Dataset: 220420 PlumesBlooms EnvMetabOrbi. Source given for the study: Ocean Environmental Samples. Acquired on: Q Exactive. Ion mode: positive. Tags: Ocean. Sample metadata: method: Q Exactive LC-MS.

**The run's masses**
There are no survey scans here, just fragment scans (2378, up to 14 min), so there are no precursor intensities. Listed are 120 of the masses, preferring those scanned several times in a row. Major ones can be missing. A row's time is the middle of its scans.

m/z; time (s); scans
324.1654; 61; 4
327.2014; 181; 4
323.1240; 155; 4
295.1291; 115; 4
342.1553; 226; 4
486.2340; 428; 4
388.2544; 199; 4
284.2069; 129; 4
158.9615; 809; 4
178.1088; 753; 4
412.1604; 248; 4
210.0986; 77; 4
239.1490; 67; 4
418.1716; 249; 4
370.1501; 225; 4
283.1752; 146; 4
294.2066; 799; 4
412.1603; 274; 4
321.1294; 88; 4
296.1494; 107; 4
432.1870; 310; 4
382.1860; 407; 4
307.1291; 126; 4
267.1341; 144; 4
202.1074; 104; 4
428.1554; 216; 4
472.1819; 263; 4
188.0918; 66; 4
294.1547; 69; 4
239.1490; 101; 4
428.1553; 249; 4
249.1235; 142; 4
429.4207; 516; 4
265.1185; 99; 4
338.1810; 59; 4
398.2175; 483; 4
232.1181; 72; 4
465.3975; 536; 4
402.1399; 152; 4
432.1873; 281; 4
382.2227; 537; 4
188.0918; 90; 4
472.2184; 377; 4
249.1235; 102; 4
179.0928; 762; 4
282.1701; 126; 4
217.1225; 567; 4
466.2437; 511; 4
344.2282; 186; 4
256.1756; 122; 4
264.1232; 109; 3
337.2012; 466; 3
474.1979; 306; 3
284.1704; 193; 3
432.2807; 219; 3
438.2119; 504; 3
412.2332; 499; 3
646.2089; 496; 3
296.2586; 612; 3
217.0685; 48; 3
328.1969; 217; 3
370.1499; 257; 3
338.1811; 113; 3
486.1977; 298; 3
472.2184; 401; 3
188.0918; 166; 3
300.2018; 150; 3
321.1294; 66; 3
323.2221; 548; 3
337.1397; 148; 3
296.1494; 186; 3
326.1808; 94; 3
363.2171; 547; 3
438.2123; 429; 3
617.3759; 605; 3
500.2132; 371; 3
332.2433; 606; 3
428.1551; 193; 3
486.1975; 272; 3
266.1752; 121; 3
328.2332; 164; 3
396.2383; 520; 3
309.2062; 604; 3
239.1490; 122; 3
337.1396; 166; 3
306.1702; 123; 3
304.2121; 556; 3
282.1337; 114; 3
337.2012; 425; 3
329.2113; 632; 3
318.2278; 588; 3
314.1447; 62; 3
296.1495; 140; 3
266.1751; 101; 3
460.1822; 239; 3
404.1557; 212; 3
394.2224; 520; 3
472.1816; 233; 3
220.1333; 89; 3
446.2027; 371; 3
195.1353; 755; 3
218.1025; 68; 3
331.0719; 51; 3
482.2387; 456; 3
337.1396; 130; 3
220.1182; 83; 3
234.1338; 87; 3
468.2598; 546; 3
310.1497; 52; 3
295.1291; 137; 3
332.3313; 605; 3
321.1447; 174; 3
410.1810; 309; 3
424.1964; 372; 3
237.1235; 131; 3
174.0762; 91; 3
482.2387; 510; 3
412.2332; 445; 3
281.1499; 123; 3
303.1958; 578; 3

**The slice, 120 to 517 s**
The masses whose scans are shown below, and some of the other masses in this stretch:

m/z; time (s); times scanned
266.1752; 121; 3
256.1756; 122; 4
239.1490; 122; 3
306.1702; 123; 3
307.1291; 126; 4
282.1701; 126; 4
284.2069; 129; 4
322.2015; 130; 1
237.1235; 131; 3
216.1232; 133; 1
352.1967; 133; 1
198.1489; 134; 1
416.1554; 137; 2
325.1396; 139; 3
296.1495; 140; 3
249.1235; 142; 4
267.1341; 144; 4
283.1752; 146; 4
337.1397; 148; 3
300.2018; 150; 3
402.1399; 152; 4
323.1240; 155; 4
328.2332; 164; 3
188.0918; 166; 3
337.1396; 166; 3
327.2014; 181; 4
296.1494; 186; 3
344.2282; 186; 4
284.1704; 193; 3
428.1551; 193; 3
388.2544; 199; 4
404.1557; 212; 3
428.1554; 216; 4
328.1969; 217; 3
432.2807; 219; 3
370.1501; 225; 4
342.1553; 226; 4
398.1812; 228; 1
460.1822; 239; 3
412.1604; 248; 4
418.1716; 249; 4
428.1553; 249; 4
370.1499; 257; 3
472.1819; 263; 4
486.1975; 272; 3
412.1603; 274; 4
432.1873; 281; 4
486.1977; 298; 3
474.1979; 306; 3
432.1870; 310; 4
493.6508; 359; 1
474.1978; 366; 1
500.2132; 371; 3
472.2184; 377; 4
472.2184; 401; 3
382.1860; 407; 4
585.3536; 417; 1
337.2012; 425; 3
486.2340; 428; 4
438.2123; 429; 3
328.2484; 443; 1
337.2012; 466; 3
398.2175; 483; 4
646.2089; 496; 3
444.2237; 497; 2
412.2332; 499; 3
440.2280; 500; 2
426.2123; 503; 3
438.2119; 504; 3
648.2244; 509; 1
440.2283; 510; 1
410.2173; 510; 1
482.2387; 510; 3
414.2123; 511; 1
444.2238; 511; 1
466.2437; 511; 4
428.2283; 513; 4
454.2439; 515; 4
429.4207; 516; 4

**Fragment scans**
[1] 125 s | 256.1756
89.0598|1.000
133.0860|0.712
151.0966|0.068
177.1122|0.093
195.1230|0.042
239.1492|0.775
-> Best structure, with high confidence: pentaethylene glycol, OCCOCCOCCOCCOCCO (C10H22O6, [M+NH4]+). Confidence 0.91. Likely class: Organooxygen compounds.
Peaks:
- 89.0598 C4H9O2+
- 133.0860 C6H13O3+
- 151.0966 C6H15O4+
- 177.1122 C8H17O4+
- 195.1230 C8H19O5+ loss of C2H7NO
- 239.1492 C10H23O6+ loss of NH3
Structure candidates for C10H22O6 [M+NH4]+, most likely first:
- pentaethylene glycol, OCCOCCOCCOCCOCCO: 91%
- none of these: 9%

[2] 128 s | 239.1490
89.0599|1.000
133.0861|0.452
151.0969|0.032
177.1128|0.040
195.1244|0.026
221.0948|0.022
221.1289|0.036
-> Elutes with scan 1, and together they fit one molecule, C10H22O6, as [M+NH4]+ there and [M+H]+ here. So this ion is probably C10H23O6+.
Peaks:
- 89.0599 C4H9O2+
- 133.0861 C6H13O3+

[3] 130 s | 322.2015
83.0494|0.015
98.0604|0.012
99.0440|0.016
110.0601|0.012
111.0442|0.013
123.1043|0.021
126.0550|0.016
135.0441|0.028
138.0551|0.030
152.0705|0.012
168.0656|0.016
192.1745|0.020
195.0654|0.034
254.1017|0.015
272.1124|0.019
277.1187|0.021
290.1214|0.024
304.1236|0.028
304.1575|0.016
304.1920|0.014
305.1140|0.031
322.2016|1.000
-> Ion formula C18H28NO4+; adduct and structure open. Confidence 0.91.
Peaks:
- 83.0494 C5H7O+
- 98.0604 C5H8NO+
- 99.0440 C5H7O2+
- 110.0601 C6H8NO+
- 111.0442 C6H7O2+
- 126.0550 C6H8NO2+
- 135.0441 C8H7O2+
- 138.0551 C7H8NO2+
- 152.0705 C8H10NO2+
- 168.0656 C8H10NO3+
- 192.1745 C13H22N+
- 195.0654 C10H11O4+
- 304.1920 C18H26NO3+ loss of H2O
- 322.2016 C18H28NO4+ precursor

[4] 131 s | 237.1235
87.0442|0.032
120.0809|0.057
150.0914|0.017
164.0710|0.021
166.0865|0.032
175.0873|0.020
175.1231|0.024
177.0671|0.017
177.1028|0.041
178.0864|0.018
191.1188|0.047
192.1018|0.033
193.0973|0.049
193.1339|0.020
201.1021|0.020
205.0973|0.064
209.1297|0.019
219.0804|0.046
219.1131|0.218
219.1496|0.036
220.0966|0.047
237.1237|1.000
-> Ion formula C12H17N2O3+; adduct and structure open. Confidence 1.00.
Peaks:
- 87.0442 C4H7O2+
- 120.0809 C8H10N+
- 150.0914 C9H12NO+ loss of C3H5NO2
- 164.0710 C9H10NO2+ loss of C3H7NO
- 166.0865 C9H12NO2+ loss of C3H5NO
- 175.0873 C10H11N2O+ loss of C2H6O2
- 175.1231 C11H15N2+ loss of CH2O3
- 177.1028 C10H13N2O+ loss of C2H4O2
- 178.0864 C10H12NO2+ loss of C2H5NO
- 191.1188 C11H15N2O+ loss of CH2O2
- 192.1018 C11H14NO2+ loss of CH3NO
- 193.0973 C10H13N2O2+ loss of C2H4O
- 193.1339 C11H17N2O+ loss of CO2
- 201.1021 C12H13N2O+ loss of 2 H2O
- 205.0973 C11H13N2O2+ loss of CH4O
- 219.1131 C12H15N2O2+ loss of H2O
- 220.0966 C12H14NO3+ loss of NH3
- 237.1237 C12H17N2O3+ precursor

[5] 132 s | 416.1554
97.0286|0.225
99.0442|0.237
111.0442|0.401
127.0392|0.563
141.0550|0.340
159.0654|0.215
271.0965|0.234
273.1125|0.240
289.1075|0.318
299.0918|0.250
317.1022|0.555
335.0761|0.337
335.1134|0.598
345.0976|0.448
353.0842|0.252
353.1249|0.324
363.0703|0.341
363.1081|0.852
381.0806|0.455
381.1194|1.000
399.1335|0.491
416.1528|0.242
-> Ion C18H26NO10+, likely [M+NH4]+ of C18H22O10; structure open. Confidence 0.98.
Peaks:
- 97.0286 C5H5O2+
- 99.0442 C5H7O2+
- 111.0442 C6H7O2+
- 127.0392 C6H7O3+
- 141.0550 C7H9O3+
- 159.0654 C7H11O4+
- 271.0965 C16H15O4+
- 273.1125 C16H17O4+
- 289.1075 C16H17O5+
- 299.0918 C17H15O5+
- 317.1022 C17H17O6+
- 335.0761 C16H15O8+
- 335.1134 C17H19O7+
- 345.0976 C18H17O7+
- 363.1081 C18H19O8+ loss of 2 H2O + NH3
- 381.1194 C18H21O9+ loss of H2O + NH3
- 416.1528 C18H26NO10+ precursor

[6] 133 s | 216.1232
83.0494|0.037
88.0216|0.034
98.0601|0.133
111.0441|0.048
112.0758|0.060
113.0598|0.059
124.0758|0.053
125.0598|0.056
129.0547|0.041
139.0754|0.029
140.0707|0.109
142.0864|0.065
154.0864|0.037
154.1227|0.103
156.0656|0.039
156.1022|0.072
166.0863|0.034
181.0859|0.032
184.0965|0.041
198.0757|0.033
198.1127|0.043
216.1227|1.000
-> Ion formula C10H18NO4+; adduct and structure open. Confidence 1.00.
Peaks:
- 83.0494 C5H7O+
- 98.0601 C5H8NO+
- 111.0441 C6H7O2+
- 112.0758 C6H10NO+
- 113.0598 C6H9O2+
- 124.0758 C7H10NO+ loss of C3H8O3
- 125.0598 C7H9O2+ loss of C3H9NO2
- 129.0547 C6H9O3+ loss of C4H9NO
- 139.0754 C8H11O2+ loss of C2H7NO2
- 140.0707 C7H10NO2+ loss of C3H8O2
- 142.0864 C7H12NO2+ loss of C3H6O2
- 154.0864 C8H12NO2+ loss of C2H6O2
- 154.1227 C9H16NO+ loss of CH2O3
- 156.0656 C7H10NO3+ loss of C3H8O
- 156.1022 C8H14NO2+ loss of C2H4O2
- 166.0863 C9H12NO2+
- 181.0859 C10H13O3+ loss of H2O + NH3
- 184.0965 C9H14NO3+ loss of CH4O
- 198.1127 C10H16NO3+ loss of H2O
- 216.1227 C10H18NO4+ precursor

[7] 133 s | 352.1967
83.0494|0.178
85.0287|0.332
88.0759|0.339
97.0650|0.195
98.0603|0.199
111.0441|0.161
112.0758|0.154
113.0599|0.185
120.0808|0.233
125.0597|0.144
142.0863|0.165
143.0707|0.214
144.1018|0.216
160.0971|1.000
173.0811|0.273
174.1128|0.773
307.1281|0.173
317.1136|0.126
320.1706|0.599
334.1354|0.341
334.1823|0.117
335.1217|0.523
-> Ion formula C15H30NO8+; adduct and structure open. Confidence 1.00.
Peaks:
- 83.0494 C5H7O+
- 85.0287 C4H5O2+
- 88.0759 C4H10NO+
- 97.0650 C6H9O+
- 98.0603 C5H8NO+
- 111.0441 C6H7O2+
- 112.0758 C6H10NO+
- 113.0599 C6H9O2+
- 120.0808 C8H10N+
- 125.0597 C7H9O2+
- 142.0863 C7H12NO2+
- 143.0707 C7H11O3+
- 144.1018 C7H14NO2+
- 160.0971 C7H14NO3+
- 173.0811 C8H13O4+
- 174.1128 C8H16NO3+
- 320.1706 C14H26NO7+ loss of CH4O

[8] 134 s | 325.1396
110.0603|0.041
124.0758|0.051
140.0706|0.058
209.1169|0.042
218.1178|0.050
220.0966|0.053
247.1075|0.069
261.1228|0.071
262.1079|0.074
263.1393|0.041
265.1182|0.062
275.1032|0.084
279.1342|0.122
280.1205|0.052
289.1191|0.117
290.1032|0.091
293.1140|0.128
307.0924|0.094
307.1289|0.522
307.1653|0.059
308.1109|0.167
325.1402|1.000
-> Ion formula C15H21N2O6+; adduct and structure open. Confidence 0.99.
Peaks:
- 110.0603 C6H8NO+
- 124.0758 C7H10NO+
- 140.0706 C7H10NO2+
- 209.1169 C12H17O3+
- 218.1178 C13H16NO2+
- 220.0966 C12H14NO3+
- 247.1075 C13H15N2O3+ loss of C2H6O3
- 261.1228 C14H17N2O3+ loss of CH2O2 + H2O
- 262.1079 C14H16NO4+ loss of CH5NO2
- 263.1393 C14H19N2O3+ loss of CH2O3
- 265.1182 C13H17N2O4+ loss of C2H4O2
- 275.1032 C14H15N2O4+
- 279.1342 C14H19N2O4+ loss of CH2O2
- 289.1191 C15H17N2O4+ loss of 2 H2O
- 290.1032 C15H16NO5+ loss of H2O + NH3
- 293.1140 C14H17N2O5+ loss of CH4O
- 307.1289 C15H19N2O5+ loss of H2O
- 325.1402 C15H21N2O6+ precursor

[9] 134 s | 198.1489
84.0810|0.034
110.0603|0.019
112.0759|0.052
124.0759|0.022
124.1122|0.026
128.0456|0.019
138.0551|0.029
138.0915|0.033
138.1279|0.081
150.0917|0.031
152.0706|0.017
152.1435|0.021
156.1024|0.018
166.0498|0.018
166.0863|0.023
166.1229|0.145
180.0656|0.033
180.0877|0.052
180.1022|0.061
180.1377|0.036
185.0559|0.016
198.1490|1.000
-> Ion formula C11H20NO2+; adduct and structure open. Confidence 0.97.
Peaks:
- 84.0810 C5H10N+
- 110.0603 C6H8NO+ loss of C5H12O
- 112.0759 C6H10NO+ loss of C5H10O
- 124.0759 C7H10NO+ loss of C4H10O
- 124.1122 C8H14N+ loss of C3H6O2
- 138.0915 C8H12NO+ loss of C3H8O
- 138.1279 C9H16N+ loss of C2H4O2
- 150.0917 C9H12NO+
- 152.1435 C10H18N+ loss of CH2O2
- 156.1024 C8H14NO2+ loss of C3H6
- 166.1229 C10H16NO+ loss of CH4O
- 180.1377 C11H18NO+ loss of H2O
- 198.1490 C11H20NO2+ precursor

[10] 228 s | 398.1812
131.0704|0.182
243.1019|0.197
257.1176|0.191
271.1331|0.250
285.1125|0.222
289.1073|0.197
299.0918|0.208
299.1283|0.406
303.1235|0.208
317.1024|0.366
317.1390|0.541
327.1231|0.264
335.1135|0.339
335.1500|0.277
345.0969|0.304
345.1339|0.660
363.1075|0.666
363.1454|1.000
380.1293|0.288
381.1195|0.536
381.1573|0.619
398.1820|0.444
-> Ion C19H28NO8+, likely [M+NH4]+ of C19H24O8; structure open. Confidence 0.96.
Peaks:
- 131.0704 C6H11O3+
- 257.1176 C16H17O3+
- 271.1331 C17H19O3+
- 285.1125 C17H17O4+
- 289.1073 C16H17O5+
- 299.0918 C17H15O5+
- 299.1283 C18H19O4+
- 303.1235 C17H19O5+
- 317.1024 C17H17O6+
- 317.1390 C18H21O5+
- 327.1231 C19H19O5+
- 335.1135 C17H19O7+
- 335.1500 C18H23O6+ loss of CH5NO2
- 345.1339 C19H21O6+ loss of 2 H2O + NH3
- 398.1820 C19H28NO8+ precursor

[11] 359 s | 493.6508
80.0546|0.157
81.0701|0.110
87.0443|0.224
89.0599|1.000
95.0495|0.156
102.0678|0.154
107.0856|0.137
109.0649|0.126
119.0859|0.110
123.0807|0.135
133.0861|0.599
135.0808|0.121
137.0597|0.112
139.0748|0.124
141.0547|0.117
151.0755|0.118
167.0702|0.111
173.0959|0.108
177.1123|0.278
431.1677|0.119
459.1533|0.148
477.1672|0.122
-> Low-mass fragments fit 173.0959 C12H13O+, 151.0755 C9H11O2+, 141.0547 C7H9O3+, 135.0808 C9H11O+, 133.0861 C6H13O3+, 123.0807 C8H11O+, 119.0859 C9H11+, 109.0649 C7H9O+, 107.0856 C8H11+, 95.0495 C6H7O+, 89.0599 C4H9O2+, 87.0443 C4H7O2+, 81.0701 C6H9+. Commonly read as 133.0861 (polyethylene glycol unit), 89.0599 (polyethylene glycol unit), though other structures fit.

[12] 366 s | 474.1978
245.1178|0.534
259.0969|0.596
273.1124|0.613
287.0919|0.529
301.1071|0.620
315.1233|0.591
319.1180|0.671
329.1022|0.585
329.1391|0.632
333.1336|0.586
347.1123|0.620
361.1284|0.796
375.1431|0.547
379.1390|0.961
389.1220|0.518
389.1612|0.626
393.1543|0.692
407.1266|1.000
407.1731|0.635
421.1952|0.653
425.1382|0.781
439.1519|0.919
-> Ion formula C21H32NO11+; adduct and structure open. Confidence 0.95.
Peaks:
- 245.1178 C15H17O3+
- 259.0969 C15H15O4+
- 315.1233 C18H19O5+
- 329.1022 C18H17O6+
- 329.1391 C19H21O5+
- 333.1336 C18H21O6+
- 347.1123 C18H19O7+
- 361.1284 C19H21O7+
- 379.1390 C19H23O8+
- 393.1543 C20H25O8+
- 421.1952 C18H31NO10+•

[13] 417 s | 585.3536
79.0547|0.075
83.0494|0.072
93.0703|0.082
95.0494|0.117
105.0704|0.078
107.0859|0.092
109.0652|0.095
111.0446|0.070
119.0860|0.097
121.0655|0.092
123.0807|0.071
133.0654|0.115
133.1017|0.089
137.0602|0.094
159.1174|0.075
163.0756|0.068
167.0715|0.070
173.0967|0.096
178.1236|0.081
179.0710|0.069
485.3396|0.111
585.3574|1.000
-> Tentative composition C33H49N2O7+. A better scan would help confirm this. Confidence 0.70.
Peaks:
- 79.0547 C6H7+
- 83.0494 C5H7O+
- 93.0703 C7H9+
- 95.0494 C6H7O+
- 105.0704 C8H9+
- 107.0859 C8H11+
- 109.0652 C7H9O+
- 111.0446 C6H7O2+
- 119.0860 C9H11+
- 121.0655 C8H9O+
- 123.0807 C8H11O+
- 133.0654 C9H9O+
- 133.1017 C10H13+
- 137.0602 C8H9O2+
- 159.1174 C12H15+
- 163.0756 C10H11O2+
- 173.0967 C12H13O+
- 178.1236 C11H16NO+
- 179.0710 C10H11O3+
- 585.3574 C33H49N2O7+ precursor

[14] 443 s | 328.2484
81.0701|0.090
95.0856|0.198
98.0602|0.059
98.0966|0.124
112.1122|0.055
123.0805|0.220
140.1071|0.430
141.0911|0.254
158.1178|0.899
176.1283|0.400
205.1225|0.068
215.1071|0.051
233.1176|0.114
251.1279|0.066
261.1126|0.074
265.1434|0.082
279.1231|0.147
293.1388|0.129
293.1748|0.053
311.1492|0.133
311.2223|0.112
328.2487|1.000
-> [M+H]+ of C18H33NO4; a weak lead is CC(C)CC1NC(=O)CCCCCCCC(C)OC(=O)CC1O or something close to it. Confidence 0.55.
Peaks:
- 81.0701 C6H9+
- 95.0856 C7H11+
- 98.0602 C5H8NO+
- 98.0966 C6H12N+
- 112.1122 C7H14N+
- 123.0805 C8H11O+
- 140.1071 C8H14NO+
- 141.0911 C8H13O2+
- 158.1178 C8H16NO2+
- 176.1283 C8H18NO3+
- 311.2223 C18H31O4+ loss of NH3
- 328.2487 C18H34NO4+ precursor

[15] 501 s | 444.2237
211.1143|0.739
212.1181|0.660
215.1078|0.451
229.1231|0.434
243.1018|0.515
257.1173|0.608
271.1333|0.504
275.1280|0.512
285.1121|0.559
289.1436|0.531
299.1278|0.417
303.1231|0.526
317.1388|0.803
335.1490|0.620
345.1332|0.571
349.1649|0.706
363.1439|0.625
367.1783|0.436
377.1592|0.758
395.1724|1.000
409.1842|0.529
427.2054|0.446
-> Ion C21H34NO9+, likely [M+NH4]+ of C21H30O9; structure open. Confidence 0.94.
Peaks:
- 215.1078 C14H15O2+
- 229.1231 C15H17O2+
- 243.1018 C15H15O3+
- 299.1278 C18H19O4+
- 317.1388 C18H21O5+
- 335.1490 C18H23O6+
- 345.1332 C19H21O6+
- 349.1649 C19H25O6+
- 363.1439 C19H23O7+
- 377.1592 C20H25O7+

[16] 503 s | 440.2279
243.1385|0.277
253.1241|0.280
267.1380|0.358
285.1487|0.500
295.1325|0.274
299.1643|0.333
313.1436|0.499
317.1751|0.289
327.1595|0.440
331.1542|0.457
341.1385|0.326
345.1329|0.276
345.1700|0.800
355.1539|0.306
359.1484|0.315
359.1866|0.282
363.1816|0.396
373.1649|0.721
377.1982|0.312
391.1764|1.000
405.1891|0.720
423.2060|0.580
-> Ion C22H34NO8+, likely [M+NH4]+ of C22H30O8; structure open. Confidence 0.97.
Peaks:
- 243.1385 C16H19O2+
- 295.1325 C19H19O3+
- 299.1643 C19H23O3+
- 313.1436 C19H21O4+
- 317.1751 C19H25O4+
- 327.1595 C20H23O4+
- 331.1542 C19H23O5+
- 341.1385 C20H21O5+
- 345.1329 C19H21O6+
- 345.1700 C20H25O5+
- 355.1539 C21H23O5+
- 359.1484 C20H23O6+
- 359.1866 C21H27O5+
- 363.1816 C20H27O6+ loss of C2H7NO2
- 373.1649 C21H25O6+
- 391.1764 C21H27O7+

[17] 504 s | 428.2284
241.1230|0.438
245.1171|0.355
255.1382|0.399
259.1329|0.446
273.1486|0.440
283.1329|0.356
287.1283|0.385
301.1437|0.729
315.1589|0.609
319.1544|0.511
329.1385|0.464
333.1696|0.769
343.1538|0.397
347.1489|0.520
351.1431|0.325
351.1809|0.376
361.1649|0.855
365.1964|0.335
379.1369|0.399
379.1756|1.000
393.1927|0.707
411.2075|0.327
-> Ion C21H34NO8+, likely [M+NH4]+ of C21H30O8; structure open. Confidence 0.98.
Peaks:
- 283.1329 C18H19O3+
- 301.1437 C18H21O4+
- 315.1589 C19H23O4+
- 319.1544 C18H23O5+
- 329.1385 C19H21O5+
- 333.1696 C19H25O5+
- 343.1538 C20H23O5+
- 347.1489 C19H23O6+
- 351.1809 C19H27O6+ loss of C2H7NO2
- 361.1649 C20H25O6+
- 365.1964 C20H29O6+ loss of CH5NO2
- 379.1756 C20H27O7+

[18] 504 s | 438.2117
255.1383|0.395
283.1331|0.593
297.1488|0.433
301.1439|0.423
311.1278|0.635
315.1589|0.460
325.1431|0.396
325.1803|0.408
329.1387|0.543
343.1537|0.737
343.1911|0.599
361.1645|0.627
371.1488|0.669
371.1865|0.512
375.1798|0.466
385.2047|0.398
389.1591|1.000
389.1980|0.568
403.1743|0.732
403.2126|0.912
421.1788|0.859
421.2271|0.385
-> Ion C22H32NO8+, likely [M+NH4]+ of C22H28O8; structure open. Confidence 0.97.
Peaks:
- 255.1383 C17H19O2+
- 297.1488 C19H21O3+
- 301.1439 C18H21O4+
- 311.1278 C19H19O4+
- 315.1589 C19H23O4+
- 325.1431 C20H21O4+
- 325.1803 C21H25O3+
- 329.1387 C19H21O5+
- 343.1537 C20H23O5+
- 343.1911 C21H27O4+ loss of CH5NO4
- 361.1645 C20H25O6+ loss of C2H7NO2
- 371.1488 C21H23O6+
- 375.1798 C21H27O6+ loss of CH5NO2
- 389.1591 C21H25O7+

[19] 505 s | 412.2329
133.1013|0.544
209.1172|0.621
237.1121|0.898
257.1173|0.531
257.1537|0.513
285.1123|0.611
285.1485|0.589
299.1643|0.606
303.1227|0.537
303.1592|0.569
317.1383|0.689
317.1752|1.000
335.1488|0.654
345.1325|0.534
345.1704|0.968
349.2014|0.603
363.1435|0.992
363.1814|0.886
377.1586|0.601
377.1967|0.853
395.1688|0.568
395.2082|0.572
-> Ion C21H34NO7+, likely [M+NH4]+ of C21H30O7; structure open. Confidence 0.95.
Peaks:
- 133.1013 C10H13+
- 209.1172 C12H17O3+
- 237.1121 C13H17O4+
- 285.1485 C18H21O3+
- 299.1643 C19H23O3+
- 303.1592 C18H23O4+
- 317.1383 C18H21O5+
- 317.1752 C19H25O4+
- 335.1488 C18H23O6+
- 345.1704 C20H25O5+
- 349.2014 C20H29O5+ loss of CH5NO2
- 363.1814 C20H27O6+
- 377.1967 C21H29O6+ loss of H2O + NH3

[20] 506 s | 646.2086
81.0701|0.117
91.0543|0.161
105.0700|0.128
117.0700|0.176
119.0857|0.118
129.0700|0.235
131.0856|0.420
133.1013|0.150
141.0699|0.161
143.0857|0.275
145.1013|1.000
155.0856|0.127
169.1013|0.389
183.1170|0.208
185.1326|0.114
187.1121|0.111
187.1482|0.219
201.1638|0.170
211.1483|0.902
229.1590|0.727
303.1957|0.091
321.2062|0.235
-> Low-mass fragments fit 169.1013 C13H13+, 155.0856 C12H11+, 145.1013 C11H13+, 143.0857 C11H11+, 141.0699 C11H9+, 133.1013 C10H13+, 131.0856 C10H11+, 129.0700 C10H9+, 119.0857 C9H11+, 117.0700 C9H9+, 105.0700 C8H9+, 91.0543 C7H7+, 81.0701 C6H9+. Commonly read as 91.0543 (benzyl or tropylium), though other structures fit. Ranked ion formulas (unconfirmed): C38H32NO9+, score 0.18.

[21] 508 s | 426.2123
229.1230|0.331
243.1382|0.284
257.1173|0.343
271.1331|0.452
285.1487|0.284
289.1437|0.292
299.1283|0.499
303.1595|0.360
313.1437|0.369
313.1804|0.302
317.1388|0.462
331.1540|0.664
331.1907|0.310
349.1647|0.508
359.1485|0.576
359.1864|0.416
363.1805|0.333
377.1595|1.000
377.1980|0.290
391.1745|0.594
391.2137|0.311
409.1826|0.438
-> Ion C21H32NO8+, likely [M+NH4]+ of C21H28O8; structure open. Confidence 0.98.
Peaks:
- 229.1230 C15H17O2+
- 243.1382 C16H19O2+
- 285.1487 C18H21O3+
- 289.1437 C17H21O4+
- 299.1283 C18H19O4+
- 303.1595 C18H23O4+
- 313.1437 C19H21O4+
- 313.1804 C20H25O3+
- 317.1388 C18H21O5+
- 331.1540 C19H23O5+
- 331.1907 C20H27O4+ loss of CH5NO4
- 349.1647 C19H25O6+ loss of C2H7NO2
- 359.1485 C20H23O6+
- 363.1805 C20H27O6+ loss of CH5NO2
- 377.1595 C20H25O7+
- 391.1745 C21H27O7+ loss of H2O + NH3

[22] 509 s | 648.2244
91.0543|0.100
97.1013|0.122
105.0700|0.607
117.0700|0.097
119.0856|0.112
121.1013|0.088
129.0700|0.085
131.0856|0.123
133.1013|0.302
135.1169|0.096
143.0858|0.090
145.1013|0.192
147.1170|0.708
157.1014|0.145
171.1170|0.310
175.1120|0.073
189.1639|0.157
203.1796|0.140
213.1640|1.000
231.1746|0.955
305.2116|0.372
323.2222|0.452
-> Low-mass fragments fit 171.1170 C13H15+, 157.1014 C12H13+, 147.1170 C11H15+, 145.1013 C11H13+, 143.0858 C11H11+, 135.1169 C10H15+, 133.1013 C10H13+, 131.0856 C10H11+, 129.0700 C10H9+, 121.1013 C9H13+, 119.0856 C9H11+, 117.0700 C9H9+, 105.0700 C8H9+, 97.1013 C7H13+, 91.0543 C7H7+. Ranked ion formulas (unconfirmed): C38H34NO9+, score 0.16.

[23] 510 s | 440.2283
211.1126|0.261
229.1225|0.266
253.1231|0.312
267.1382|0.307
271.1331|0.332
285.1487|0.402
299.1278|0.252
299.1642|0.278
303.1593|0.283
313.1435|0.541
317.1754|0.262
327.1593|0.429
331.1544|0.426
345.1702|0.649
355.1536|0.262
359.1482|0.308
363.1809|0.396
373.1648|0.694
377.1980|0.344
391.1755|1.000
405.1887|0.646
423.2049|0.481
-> Ion C22H34NO8+, likely [M+NH4]+ of C22H30O8; structure open. Confidence 0.96.
Peaks:
- 211.1126 C15H15O+
- 229.1225 C15H17O2+
- 299.1642 C19H23O3+
- 303.1593 C18H23O4+
- 313.1435 C19H21O4+
- 317.1754 C19H25O4+
- 327.1593 C20H23O4+
- 331.1544 C19H23O5+
- 345.1702 C20H25O5+
- 355.1536 C21H23O5+
- 363.1809 C20H27O6+ loss of C2H7NO2
- 373.1648 C21H25O6+
- 391.1755 C21H27O7+

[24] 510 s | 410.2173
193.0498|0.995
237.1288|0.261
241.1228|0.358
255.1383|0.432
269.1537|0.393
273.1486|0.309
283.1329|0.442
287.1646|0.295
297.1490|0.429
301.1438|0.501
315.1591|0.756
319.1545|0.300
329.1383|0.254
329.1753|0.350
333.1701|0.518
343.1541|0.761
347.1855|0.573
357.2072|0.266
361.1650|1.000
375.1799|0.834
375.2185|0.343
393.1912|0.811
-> Ion C21H32NO7+, likely [M+NH4]+ of C21H28O7; structure open. Confidence 0.97.
Peaks:
- 193.0498 C10H9O4+
- 269.1537 C18H21O2+
- 273.1486 C17H21O3+
- 283.1329 C18H19O3+
- 287.1646 C18H23O3+
- 297.1490 C19H21O3+
- 301.1438 C18H21O4+
- 315.1591 C19H23O4+
- 319.1545 C18H23O5+ loss of C3H9NO2
- 329.1383 C19H21O5+
- 329.1753 C20H25O4+
- 333.1701 C19H25O5+ loss of C2H7NO2
- 343.1541 C20H23O5+
- 347.1855 C20H27O5+ loss of CH5NO2
- 361.1650 C20H25O6+
- 375.1799 C21H27O6+ loss of H2O + NH3
- 393.1912 C21H29O7+ loss of NH3

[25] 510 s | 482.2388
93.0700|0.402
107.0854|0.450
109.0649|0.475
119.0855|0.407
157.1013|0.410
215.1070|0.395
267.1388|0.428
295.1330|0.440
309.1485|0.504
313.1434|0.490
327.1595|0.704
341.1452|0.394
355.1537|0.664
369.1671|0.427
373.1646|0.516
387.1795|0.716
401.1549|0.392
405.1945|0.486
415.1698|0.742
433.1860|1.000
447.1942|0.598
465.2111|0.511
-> Ion C24H36NO9+, likely [M+NH4]+ of C24H32O9; structure open. Confidence 0.96.
Peaks:
- 93.0700 C7H9+
- 107.0854 C8H11+
- 109.0649 C7H9O+
- 119.0855 C9H11+
- 157.1013 C12H13+
- 215.1070 C14H15O2+
- 355.1537 C21H23O5+
- 373.1646 C21H25O6+
- 433.1860 C23H29O8+
- 465.2111 C24H33O9+ loss of NH3

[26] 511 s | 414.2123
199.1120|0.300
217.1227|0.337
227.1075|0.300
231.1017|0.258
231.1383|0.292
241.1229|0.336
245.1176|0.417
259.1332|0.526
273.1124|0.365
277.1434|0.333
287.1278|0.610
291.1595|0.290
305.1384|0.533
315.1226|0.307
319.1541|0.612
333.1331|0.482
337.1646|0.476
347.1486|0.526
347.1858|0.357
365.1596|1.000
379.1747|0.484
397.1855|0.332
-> Ion formula C20H32NO8+; adduct and structure open. Confidence 1.00.
Peaks:
- 199.1120 C14H15O+
- 217.1227 C14H17O2+
- 227.1075 C15H15O2+
- 231.1383 C15H19O2+
- 277.1434 C16H21O4+
- 287.1278 C17H19O4+
- 291.1595 C17H23O4+
- 305.1384 C17H21O5+
- 315.1226 C18H19O5+
- 319.1541 C18H23O5+
- 333.1331 C18H21O6+
- 337.1646 C18H25O6+ loss of C2H7NO2
- 347.1486 C19H23O6+
- 365.1596 C19H25O7+
- 379.1747 C20H27O7+ loss of H2O + NH3
- 397.1855 C20H29O8+ loss of NH3

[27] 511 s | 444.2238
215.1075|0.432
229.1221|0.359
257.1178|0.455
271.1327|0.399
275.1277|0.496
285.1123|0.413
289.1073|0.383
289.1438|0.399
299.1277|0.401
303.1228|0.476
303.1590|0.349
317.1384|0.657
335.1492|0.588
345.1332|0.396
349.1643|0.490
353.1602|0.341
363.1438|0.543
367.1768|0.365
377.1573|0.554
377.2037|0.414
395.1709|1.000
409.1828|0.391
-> Ion C21H34NO9+, likely [M+NH4]+ of C21H30O9; structure open. Confidence 0.94.
Peaks:
- 215.1075 C14H15O2+
- 229.1221 C15H17O2+
- 299.1277 C18H19O4+
- 303.1590 C18H23O4+
- 317.1384 C18H21O5+
- 335.1492 C18H23O6+
- 345.1332 C19H21O6+
- 349.1643 C19H25O6+
- 353.1602 C18H25O7+ loss of C3H9NO2
- 363.1438 C19H23O7+
- 395.1709 C20H27O8+

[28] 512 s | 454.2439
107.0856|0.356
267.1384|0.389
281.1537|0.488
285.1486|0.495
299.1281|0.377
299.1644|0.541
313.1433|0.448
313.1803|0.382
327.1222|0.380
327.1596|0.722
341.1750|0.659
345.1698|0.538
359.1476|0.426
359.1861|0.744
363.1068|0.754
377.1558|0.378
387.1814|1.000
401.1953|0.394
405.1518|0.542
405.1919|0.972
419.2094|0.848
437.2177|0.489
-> Ion C23H36NO8+, likely [M+NH4]+ of C23H32O8; structure open. Confidence 0.95.
Peaks:
- 107.0856 C8H11+
- 313.1803 C20H25O3+
- 327.1596 C20H23O4+
- 341.1750 C21H25O4+
- 345.1698 C20H25O5+
- 359.1861 C21H27O5+
- 387.1814 C22H27O6+
- 401.1953 C23H29O6+ loss of 2 H2O + NH3
- 405.1919 C22H29O7+
- 437.2177 C23H33O8+ loss of NH3

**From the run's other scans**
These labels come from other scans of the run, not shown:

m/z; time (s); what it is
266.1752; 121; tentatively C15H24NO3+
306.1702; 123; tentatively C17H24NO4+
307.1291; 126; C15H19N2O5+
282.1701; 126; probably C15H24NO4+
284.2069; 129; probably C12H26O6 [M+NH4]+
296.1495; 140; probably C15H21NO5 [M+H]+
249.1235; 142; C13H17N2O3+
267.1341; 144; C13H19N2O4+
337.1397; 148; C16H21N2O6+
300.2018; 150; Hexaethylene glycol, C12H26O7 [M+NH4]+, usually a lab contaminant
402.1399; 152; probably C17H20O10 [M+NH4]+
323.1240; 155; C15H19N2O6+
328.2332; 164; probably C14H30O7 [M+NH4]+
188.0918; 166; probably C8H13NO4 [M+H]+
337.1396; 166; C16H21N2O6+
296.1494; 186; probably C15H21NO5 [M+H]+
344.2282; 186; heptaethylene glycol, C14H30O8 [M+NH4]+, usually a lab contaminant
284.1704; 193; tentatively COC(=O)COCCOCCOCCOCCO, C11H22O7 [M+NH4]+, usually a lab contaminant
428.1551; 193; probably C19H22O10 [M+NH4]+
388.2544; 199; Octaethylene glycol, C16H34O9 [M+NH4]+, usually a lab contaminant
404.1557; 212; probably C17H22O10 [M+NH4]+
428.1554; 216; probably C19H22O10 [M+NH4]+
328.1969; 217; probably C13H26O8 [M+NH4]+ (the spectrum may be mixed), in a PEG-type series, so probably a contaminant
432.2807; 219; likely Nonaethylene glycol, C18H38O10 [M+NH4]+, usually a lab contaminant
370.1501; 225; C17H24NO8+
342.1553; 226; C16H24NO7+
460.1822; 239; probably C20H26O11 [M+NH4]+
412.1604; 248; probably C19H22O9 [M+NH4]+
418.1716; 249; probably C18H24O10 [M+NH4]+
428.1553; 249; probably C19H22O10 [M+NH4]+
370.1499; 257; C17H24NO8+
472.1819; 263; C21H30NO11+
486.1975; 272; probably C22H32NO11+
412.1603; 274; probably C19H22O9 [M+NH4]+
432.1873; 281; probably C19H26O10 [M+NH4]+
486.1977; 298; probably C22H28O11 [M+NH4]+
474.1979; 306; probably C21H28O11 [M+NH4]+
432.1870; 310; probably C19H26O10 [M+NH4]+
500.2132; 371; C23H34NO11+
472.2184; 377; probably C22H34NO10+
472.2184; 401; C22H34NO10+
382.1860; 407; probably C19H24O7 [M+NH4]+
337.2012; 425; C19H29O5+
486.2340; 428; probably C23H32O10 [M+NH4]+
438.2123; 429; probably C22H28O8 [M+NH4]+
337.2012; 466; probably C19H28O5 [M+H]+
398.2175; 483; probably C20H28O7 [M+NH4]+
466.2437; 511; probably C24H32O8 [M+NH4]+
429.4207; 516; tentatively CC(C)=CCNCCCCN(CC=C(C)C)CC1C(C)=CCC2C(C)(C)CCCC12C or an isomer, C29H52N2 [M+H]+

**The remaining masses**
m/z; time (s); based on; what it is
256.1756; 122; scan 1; pentaethylene glycol, C10H22O6 [M+NH4]+, usually a lab contaminant
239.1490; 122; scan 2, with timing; probably [M+H]+ of the molecule that gives 256.1756 (pentaethylene glycol), usually a lab contaminant
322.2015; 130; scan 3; C18H28NO4+
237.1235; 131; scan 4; C12H17N2O3+
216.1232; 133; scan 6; C10H18NO4+
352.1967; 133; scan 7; C15H30NO8+
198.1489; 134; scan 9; C11H20NO2+
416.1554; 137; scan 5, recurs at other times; probably C18H22O10 [M+NH4]+ (perhaps background, or a peak's tail)
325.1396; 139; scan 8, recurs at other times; C15H21N2O6+ (perhaps background, or a peak's tail)
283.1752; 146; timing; probably [M+H]+ of the molecule that gives 300.2018 (Hexaethylene glycol), usually a lab contaminant
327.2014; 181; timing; probably [M+H]+ of the molecule that gives 344.2282 (heptaethylene glycol), usually a lab contaminant
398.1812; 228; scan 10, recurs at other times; probably C19H24O8 [M+NH4]+ (perhaps background, or a peak's tail)
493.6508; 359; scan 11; unknown
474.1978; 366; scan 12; C21H32NO11+
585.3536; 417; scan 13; tentatively C33H49N2O7+
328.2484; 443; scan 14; tentatively CC(C)CC1NC(=O)CCCCCCCC(C)OC(=O)CC1O or an isomer, C18H33NO4 [M+H]+
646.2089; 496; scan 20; unknown
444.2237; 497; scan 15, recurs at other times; probably C21H30O9 [M+NH4]+ (perhaps background, or a peak's tail)
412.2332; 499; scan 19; probably C21H30O7 [M+NH4]+
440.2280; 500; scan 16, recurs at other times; probably C22H30O8 [M+NH4]+ (perhaps background, or a peak's tail)
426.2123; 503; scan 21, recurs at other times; probably C21H28O8 [M+NH4]+ (perhaps background, or a peak's tail)
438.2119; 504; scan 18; probably C22H28O8 [M+NH4]+
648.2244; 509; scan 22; unknown
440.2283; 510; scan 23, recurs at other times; probably C22H30O8 [M+NH4]+ (perhaps background, or a peak's tail)
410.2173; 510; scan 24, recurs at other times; probably C21H28O7 [M+NH4]+ (perhaps background, or a peak's tail)
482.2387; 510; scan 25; probably C24H32O9 [M+NH4]+
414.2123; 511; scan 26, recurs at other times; C20H32NO8+ (perhaps background, or a peak's tail)
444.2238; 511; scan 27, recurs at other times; probably C21H30O9 [M+NH4]+ (perhaps background, or a peak's tail)
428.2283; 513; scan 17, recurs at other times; probably C21H30O8 [M+NH4]+ (perhaps background, or a peak's tail)
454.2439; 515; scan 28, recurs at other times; probably C23H32O8 [M+NH4]+ (perhaps background, or a peak's tail)

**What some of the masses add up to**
- At 122 s, 2 masses probably come from one molecule, pentaethylene glycol (C10H22O6), usually a lab contaminant: 256.1756 [M+NH4]+ and 239.1490 [M+H]+.
- At 150 s, 2 masses probably come from one molecule, Hexaethylene glycol (C12H26O7), usually a lab contaminant: 300.2018 [M+NH4]+ and 283.1752 [M+H]+.
- At 186 s, 2 masses probably come from one molecule, heptaethylene glycol (C14H30O8), usually a lab contaminant: 344.2282 [M+NH4]+ and 327.2014 [M+H]+.